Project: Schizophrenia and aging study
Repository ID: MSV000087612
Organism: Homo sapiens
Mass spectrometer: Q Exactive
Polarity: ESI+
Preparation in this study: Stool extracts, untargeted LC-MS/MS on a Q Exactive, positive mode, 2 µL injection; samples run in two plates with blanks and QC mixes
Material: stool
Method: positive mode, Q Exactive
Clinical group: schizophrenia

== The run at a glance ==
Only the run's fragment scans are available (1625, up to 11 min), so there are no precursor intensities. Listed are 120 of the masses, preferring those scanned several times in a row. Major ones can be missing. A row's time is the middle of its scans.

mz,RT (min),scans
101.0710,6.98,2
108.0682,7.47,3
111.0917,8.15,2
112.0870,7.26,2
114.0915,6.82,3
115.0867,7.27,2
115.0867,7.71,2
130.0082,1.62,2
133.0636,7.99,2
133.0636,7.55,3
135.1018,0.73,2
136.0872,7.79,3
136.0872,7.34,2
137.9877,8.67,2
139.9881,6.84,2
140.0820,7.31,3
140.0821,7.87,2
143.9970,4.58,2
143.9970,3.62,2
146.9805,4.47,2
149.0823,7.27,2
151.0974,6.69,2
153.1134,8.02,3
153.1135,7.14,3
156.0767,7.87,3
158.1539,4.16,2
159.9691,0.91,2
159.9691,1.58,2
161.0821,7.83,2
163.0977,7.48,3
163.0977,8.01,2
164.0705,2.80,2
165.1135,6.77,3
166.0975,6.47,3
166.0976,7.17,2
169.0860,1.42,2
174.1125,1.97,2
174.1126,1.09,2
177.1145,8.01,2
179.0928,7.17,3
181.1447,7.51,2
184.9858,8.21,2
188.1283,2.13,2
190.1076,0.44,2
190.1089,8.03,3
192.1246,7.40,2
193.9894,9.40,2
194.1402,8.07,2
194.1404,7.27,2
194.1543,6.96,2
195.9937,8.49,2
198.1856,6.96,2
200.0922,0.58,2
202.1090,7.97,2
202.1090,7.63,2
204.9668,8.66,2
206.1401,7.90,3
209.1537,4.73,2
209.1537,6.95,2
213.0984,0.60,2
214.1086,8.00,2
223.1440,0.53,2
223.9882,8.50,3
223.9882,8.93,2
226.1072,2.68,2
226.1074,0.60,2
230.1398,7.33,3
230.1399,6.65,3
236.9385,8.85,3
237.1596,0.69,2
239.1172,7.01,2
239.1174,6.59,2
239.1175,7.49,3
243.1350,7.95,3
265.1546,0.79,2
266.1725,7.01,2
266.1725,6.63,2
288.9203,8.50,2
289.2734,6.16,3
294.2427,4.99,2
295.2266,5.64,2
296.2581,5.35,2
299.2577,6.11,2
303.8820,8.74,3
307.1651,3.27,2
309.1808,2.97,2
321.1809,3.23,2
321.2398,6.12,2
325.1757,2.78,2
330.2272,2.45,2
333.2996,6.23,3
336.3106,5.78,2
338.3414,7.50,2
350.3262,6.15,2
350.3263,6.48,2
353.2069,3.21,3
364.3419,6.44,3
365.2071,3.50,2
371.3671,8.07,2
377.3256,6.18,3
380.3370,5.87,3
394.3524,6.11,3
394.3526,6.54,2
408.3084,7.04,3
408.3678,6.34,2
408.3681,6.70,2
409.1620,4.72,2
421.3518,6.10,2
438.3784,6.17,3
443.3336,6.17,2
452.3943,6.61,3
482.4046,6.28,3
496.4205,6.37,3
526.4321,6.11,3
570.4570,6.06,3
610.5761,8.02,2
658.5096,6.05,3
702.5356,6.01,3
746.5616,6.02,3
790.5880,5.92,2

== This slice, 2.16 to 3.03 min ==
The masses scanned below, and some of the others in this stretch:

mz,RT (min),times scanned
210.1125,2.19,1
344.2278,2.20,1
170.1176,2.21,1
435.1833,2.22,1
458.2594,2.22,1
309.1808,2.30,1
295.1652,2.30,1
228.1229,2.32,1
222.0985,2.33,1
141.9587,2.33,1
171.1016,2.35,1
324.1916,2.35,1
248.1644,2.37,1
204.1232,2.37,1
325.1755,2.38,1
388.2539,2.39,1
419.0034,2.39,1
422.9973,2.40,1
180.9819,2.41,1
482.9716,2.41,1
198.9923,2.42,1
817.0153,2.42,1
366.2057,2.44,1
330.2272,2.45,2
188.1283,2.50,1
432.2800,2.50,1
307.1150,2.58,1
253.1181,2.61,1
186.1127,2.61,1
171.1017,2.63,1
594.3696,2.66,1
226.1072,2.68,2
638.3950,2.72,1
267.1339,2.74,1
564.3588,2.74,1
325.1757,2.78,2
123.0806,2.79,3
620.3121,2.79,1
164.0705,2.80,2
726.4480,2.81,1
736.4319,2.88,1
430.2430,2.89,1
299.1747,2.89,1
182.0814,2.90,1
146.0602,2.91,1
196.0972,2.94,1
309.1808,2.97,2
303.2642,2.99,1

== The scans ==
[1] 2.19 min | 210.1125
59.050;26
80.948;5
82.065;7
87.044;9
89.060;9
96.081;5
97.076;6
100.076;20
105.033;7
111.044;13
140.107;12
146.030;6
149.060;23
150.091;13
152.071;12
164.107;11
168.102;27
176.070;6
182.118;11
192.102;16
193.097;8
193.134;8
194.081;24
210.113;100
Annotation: The ion is C11H16NO3+. Estimated probability 0.99.
Peaks:
  59.050 C3H7O+
  82.065 C5H8N+
  87.044 C4H7O2+
  96.081 C6H10N+
  100.076 C5H10NO+
  105.033 C7H5O+
  111.044 C6H7O2+ (loss of C5H9NO)
  140.107 C8H14NO+ (loss of C3H2O2)
  149.060 C9H9O2+ (loss of C2H7NO)
  150.091 C9H12NO+ (loss of C2H4O2)
  152.071 C8H10NO2+ (loss of C3H6O)
  164.107 C10H14NO+ (loss of CH2O2)
  168.102 C9H14NO2+ (loss of C2H2O)
  176.070 C10H10NO2+
  182.118 C10H16NO2+ (loss of CO)
  192.102 C11H14NO2+ (loss of H2O)
  194.081 C10H12NO3+ (loss of CH4)
  210.113 C11H16NO3+ precursor

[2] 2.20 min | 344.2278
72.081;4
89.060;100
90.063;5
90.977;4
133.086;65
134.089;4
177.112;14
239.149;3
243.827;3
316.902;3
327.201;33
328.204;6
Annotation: C14H30O8, seen as [M+NH4]+; assigned to heptaethylene glycol, OCCOCCOCCOCCOCCOCCOCCO. Estimated probability 0.95.
Possible structures for C14H30O8 [M+NH4]+ (probability):
  0.95 heptaethylene glycol, OCCOCCOCCOCCOCCOCCOCCO
  0.05 none of these
Peaks:
  89.060 C4H9O2+ (piece *CCOCCO)
  133.086 C6H13O3+ (piece *CCOCCOCCO)
  177.112 C8H17O4+ (piece *CCOCCOCCOCCO)
  327.201 C14H31O8+ (loss of NH3)

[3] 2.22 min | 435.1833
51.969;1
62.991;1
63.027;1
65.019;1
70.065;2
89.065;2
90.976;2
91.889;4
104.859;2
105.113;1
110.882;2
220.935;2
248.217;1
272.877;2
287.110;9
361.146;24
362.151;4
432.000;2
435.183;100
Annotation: C17H32NaO11+; most likely C17H32O11 as [M+Na]+. No structure assigned. This ion alone may not settle the call. Estimated probability 0.87.
Peaks:
  287.110 C11H20NaO7+
  361.146 C14H26NaO9+ (loss of C3H6O2)
  435.183 C17H32NaO11+ precursor

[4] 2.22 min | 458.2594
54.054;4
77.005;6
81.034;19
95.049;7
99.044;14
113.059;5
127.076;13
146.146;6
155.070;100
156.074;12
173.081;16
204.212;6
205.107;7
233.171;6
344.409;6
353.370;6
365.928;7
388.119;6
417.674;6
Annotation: C19H40NO11+; most likely C19H36O11 as [M+NH4]+. No structure assigned. Estimated probability 0.81.
Possible structures for C19H36O11 [M+NH4]+ (probability):
  0.18 COCC1OC(OC2(COC)OC(CO)C(OC)C2OC)C(OC)C(OC)C1OC
  0.10 COCC1OC(O)C(OC)C(OC)C1OC1OC(COC)C(OC)C(OC)C1OC
  0.06 COCC1OC(OC2C(COC)OC(OC)C(OC)C2OC)C(OC)C(OC)C1O
  0.05 COCC1OC(COC)(OC2OC(OC)C(OC)C(OC)C2OC)C(OC)C1OC
  0.05 COCC1OC(COC)(OC2OC(CO)C(OC)C(OC)C2OC)C(OC)C1OC
  0.56 none of these
Peaks:
  81.034 C5H5O+
  95.049 C6H7O+
  99.044 C5H7O2+
  113.059 C6H9O2+
  127.076 C7H11O2+
  155.070 C8H11O3+
  173.081 C8H13O4+
  205.107 C9H17O5+

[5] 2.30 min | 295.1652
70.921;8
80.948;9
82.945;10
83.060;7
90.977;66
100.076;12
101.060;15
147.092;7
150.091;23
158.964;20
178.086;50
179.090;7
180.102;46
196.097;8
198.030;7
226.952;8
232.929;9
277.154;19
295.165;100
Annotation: C15H23N2O4+; most likely C15H22N2O4 as [M+H]+. No structure assigned. This scan alone may not settle the call. Estimated probability 0.88.
Peaks:
  83.060 C4H7N2+
  100.076 C5H10NO+
  101.060 C5H9O2+
  147.092 C9H11N2+
  150.091 C9H12NO+
  178.086 C10H12NO2+
  180.102 C10H14NO2+
  196.097 C10H14NO3+ (loss of C5H9NO)
  277.154 C15H21N2O3+ (loss of H2O)
  295.165 C15H23N2O4+ precursor

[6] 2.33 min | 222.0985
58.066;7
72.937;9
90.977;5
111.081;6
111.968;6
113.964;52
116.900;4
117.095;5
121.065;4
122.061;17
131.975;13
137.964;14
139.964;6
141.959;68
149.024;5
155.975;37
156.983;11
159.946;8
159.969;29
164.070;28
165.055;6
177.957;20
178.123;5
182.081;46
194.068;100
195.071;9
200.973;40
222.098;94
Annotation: Mass differences fit C2H4 to 194.068. By mass alone: 111.081 C7H11O+.

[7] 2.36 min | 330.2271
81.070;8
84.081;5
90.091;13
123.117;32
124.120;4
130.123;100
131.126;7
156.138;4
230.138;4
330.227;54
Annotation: C17H32NO5+; most likely C17H31NO5 as [M+H]+. No structure assigned. Estimated probability 0.98.
Peaks:
  81.070 C6H9+
  84.081 C5H10N+
  90.091 C4H12NO+
  123.117 C9H15+
  130.123 C7H16NO+
  156.138 C9H18NO+
  230.138 C11H20NO4+
  330.227 C17H32NO5+ precursor

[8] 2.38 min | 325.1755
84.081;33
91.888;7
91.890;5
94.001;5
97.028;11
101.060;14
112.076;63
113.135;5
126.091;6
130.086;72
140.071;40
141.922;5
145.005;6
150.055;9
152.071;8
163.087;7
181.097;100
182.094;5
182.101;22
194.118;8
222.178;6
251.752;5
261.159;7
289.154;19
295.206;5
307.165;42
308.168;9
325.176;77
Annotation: Tentative composition C16H25N2O5+. Estimated probability 0.63.
Peaks:
  84.081 C5H10N+
  97.028 C5H5O2+
  101.060 C5H9O2+
  112.076 C6H10NO+
  126.091 C7H12NO+
  130.086 C6H12NO2+
  140.071 C7H10NO2+
  150.055 C8H8NO2+
  152.071 C8H10NO2+
  163.087 C9H11N2O+
  181.097 C9H13N2O2+
  194.118 C11H16NO2+
  261.159 C15H21N2O2+ (loss of CH2O2 + H2O)
  289.154 C16H21N2O3+ (loss of 2 H2O)
  307.165 C16H23N2O4+ (loss of H2O)
  325.176 C16H25N2O5+ precursor

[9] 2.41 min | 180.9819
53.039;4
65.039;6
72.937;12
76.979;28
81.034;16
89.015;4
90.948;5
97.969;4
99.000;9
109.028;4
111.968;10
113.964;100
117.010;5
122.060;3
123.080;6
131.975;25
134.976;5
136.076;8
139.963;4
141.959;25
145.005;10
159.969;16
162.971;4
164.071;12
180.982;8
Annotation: Tentative composition C6H7Cl2O2+. Estimated probability 0.50.
Possible structures for C6H6Cl2O2 [M+H]+ (probability):
  0.25 1,6-dichlorohex-3-ene-2,5-dione, O=C(C=CC(=O)CCl)CCl
  0.75 none of these
Peaks:
  53.039 C4H5+
  65.039 C5H5+
  76.979 C2H2ClO+
  81.034 C5H5O+ (loss of CH2Cl2O)
  99.000 C5H4Cl+ (loss of CH3ClO2)
  117.010 C5H6ClO+ (loss of CHClO)
  134.976 C5H5Cl2+ (loss of CH2O2)
  145.005 C6H6ClO2+ (loss of HCl)
  180.982 C6H7Cl2O2+ precursor

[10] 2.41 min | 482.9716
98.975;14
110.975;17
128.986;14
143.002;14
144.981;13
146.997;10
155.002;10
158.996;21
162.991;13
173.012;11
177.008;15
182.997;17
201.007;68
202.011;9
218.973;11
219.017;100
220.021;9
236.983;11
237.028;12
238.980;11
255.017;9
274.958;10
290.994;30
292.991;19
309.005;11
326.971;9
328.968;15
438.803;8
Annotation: Reads as metal adduct ion. Estimated probability 0.55.

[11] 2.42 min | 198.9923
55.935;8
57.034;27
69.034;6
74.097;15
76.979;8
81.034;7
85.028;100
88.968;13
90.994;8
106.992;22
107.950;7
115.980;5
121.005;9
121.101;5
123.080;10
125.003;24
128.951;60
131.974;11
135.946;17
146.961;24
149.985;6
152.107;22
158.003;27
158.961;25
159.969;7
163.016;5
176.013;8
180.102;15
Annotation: By mass alone: 57.034 C3H5O+.

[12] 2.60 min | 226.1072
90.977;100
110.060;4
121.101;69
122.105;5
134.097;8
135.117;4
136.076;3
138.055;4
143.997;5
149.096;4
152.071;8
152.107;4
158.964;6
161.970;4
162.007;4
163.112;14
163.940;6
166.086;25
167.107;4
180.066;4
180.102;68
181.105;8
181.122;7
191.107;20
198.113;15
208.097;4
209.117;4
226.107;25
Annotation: C11H16NO4+; most likely C11H15NO4 as [M+H]+. No structure assigned. Estimated probability 0.73.
Peaks:
  110.060 C6H8NO+
  121.101 C9H13+
  134.097 C9H12N+ (loss of C2H4O4)
  152.071 C8H10NO2+ (loss of C3H6O2)
  152.107 C9H14NO+ (loss of C2H2O3)
  166.086 C9H12NO2+ (loss of C2H4O2)
  180.102 C10H14NO2+ (loss of CH2O2)
  198.113 C10H16NO3+ (loss of CO)
  226.107 C11H16NO4+ precursor

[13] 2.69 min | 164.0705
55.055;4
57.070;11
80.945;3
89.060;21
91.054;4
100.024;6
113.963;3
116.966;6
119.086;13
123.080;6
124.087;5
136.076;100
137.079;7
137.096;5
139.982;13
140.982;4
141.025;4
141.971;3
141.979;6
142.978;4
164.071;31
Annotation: The ion is C9H10NO2+. Estimated probability 1.00.
Possible structures for C9H11NO3 [M+H-H2O]+ (probability):
  0.15 Tyrosine, NC(Cc1ccc(O)cc1)C(=O)O
  0.85 none of these
Peaks:
  91.054 C7H7+ (loss of C2H3NO2)
  136.076 C8H10NO+ (loss of CO)
  164.071 C9H10NO2+ precursor

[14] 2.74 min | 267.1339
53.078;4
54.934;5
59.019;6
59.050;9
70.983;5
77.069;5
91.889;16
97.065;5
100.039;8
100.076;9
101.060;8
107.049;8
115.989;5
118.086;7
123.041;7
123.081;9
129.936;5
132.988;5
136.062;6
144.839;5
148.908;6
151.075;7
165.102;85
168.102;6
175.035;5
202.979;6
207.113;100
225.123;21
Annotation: Tentative composition C13H19N2O4+. Estimated probability 0.59.
Peaks:
  59.050 C3H7O+
  97.065 C6H9O+
  100.039 C4H6NO2+
  100.076 C5H10NO+
  101.060 C5H9O2+
  107.049 C7H7O+
  118.086 C5H12NO2+
  123.081 C8H11O+
  151.075 C9H11O2+
  165.102 C9H13N2O+
  168.102 C9H14NO2+ (loss of C4H5NO2)
  207.113 C11H15N2O2+ (loss of C2H4O2)
  225.123 C11H17N2O3+ (loss of C2H2O)

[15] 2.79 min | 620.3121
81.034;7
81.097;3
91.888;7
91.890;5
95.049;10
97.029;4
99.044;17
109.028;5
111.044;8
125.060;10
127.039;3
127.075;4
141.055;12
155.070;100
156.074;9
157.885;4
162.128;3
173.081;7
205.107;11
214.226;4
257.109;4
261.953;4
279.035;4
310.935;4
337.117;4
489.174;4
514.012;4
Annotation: C25H50NO16+; most likely C25H46O16 as [M+NH4]+. No structure assigned. Estimated probability 0.88. Class: Organooxygen compounds.
Possible structures for C25H46O16 [M+NH4]+ (probability):
  0.04 COCC1OC(OC2C(COC)OC(OC)C(OC)C2OC)C(OC)C(OC)C1OC1OC(CO)C(O)C(O)C1O
  0.04 COCC1OC(CO)C(OCC2OC(CO)C(COCC3OC(CO)C(COC)C(O)C3O)C(O)C2O)C(O)C1O
  0.03 COCC1OC(O)C(OC)C(OC)C1OC1OC(COC)C(OC2OC(CO)C(O)C(OC)C2O)C(OC)C1OC (in silico)
  0.89 none of these
Peaks:
  81.034 C5H5O+
  95.049 C6H7O+
  97.029 C5H5O2+
  99.044 C5H7O2+
  109.028 C6H5O2+
  111.044 C6H7O2+
  125.060 C7H9O2+
  141.055 C7H9O3+
  155.070 C8H11O3+
  173.081 C8H13O4+
  205.107 C9H17O5+

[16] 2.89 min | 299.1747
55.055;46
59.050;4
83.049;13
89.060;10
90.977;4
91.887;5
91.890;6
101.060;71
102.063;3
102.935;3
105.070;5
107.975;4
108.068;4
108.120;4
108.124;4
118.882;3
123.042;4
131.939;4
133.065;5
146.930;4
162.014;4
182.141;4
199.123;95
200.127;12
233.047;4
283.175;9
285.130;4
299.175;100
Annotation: By mass alone: 105.070 C8H9+, 101.060 C5H9O2+, 89.060 C4H9O2+, 83.049 C5H7O+, 55.055 C4H7+. Formula candidates: C18H23N2O2+, score 0.37.

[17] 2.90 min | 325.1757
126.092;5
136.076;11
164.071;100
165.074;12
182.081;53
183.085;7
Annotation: The ion is C16H25N2O5+. This ion alone may not settle the call. Estimated probability 0.90.
Peaks:
  126.092 C7H12NO+
  136.076 C8H10NO+
  164.071 C9H10NO2+
  182.081 C9H12NO3+

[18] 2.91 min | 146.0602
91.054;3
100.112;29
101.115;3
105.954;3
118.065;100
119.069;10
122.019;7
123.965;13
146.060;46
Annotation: The ion is C9H8NO+. Estimated probability 1.00. Class: Indoles and derivatives.
Peaks:
  118.065 C8H8N+ (loss of CO)
  146.060 C9H8NO+ precursor

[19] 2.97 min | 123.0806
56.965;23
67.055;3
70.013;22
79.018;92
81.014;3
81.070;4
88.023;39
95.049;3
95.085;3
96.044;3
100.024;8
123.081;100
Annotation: C8H11O+; most likely C8H10O as [M+H]+. No structure assigned. Estimated probability 0.99.
Peaks:
  79.018 C5H3O+ (loss of C3H8)
  81.070 C6H9+ (loss of C2H2O)
  123.081 C8H11O+ precursor

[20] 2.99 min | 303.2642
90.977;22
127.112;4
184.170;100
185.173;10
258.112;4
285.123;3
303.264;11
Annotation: C16H35N2O3+; most likely C16H35N2O3 as [M]+. No structure assigned. Estimated probability 0.80.
Possible structures for C16H35N2O3 [M]+ (probability):
  0.51 CCCCCCCC(=O)NCCC[N+](C)(C)CC(O)CO
  0.49 none of these
Peaks:
  127.112 C8H15O+
  184.170 C11H22NO+
  303.264 C16H35N2O3+ precursor

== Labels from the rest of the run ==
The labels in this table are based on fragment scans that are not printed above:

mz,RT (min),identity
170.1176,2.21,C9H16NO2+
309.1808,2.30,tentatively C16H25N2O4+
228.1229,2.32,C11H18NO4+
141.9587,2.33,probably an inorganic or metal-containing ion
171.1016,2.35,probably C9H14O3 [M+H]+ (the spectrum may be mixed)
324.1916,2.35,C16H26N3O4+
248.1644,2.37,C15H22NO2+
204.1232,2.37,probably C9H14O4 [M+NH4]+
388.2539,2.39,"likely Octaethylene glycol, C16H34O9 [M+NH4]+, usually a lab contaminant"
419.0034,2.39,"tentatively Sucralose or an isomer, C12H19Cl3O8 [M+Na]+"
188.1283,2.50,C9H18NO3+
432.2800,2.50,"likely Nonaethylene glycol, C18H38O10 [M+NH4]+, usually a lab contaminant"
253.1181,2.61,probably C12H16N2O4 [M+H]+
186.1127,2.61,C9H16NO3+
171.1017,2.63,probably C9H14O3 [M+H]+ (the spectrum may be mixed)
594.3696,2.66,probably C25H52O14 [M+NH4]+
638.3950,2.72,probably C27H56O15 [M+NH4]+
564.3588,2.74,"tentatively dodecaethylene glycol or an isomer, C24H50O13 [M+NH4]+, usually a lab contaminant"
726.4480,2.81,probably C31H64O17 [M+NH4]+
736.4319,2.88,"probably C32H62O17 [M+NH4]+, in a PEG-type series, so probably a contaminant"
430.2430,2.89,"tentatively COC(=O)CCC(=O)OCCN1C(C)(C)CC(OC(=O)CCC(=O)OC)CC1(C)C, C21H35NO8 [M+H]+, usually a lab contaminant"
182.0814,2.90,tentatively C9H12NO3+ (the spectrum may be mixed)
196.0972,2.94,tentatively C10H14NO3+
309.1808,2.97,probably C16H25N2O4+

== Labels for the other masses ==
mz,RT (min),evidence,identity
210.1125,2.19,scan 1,C11H16NO3+
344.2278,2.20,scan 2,"heptaethylene glycol, C14H30O8 [M+NH4]+, usually a lab contaminant"
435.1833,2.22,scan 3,probably C17H32O11 [M+Na]+
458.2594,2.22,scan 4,probably C19H36O11 [M+NH4]+
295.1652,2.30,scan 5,probably C15H22N2O4 [M+H]+
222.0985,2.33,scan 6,not assigned
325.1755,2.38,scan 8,tentatively C16H25N2O5+
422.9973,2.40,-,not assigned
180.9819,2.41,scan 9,tentatively C6H7Cl2O2+
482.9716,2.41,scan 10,probably a metal adduct ion
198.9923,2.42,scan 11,not assigned
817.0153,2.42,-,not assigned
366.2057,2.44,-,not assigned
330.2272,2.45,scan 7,probably C17H31NO5 [M+H]+
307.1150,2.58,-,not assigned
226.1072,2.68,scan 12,probably C11H15NO4 [M+H]+
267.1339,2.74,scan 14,tentatively C13H19N2O4+
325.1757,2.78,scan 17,probably C16H25N2O5+
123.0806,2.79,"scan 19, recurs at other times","probably C8H10O [M+H]+ (perhaps background, or a peak's tail)"
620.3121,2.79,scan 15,probably C25H46O16 [M+NH4]+
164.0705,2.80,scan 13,C9H10NO2+
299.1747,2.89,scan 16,not assigned
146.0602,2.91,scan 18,C9H8NO+
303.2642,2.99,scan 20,probably C16H35N2O3 [M]+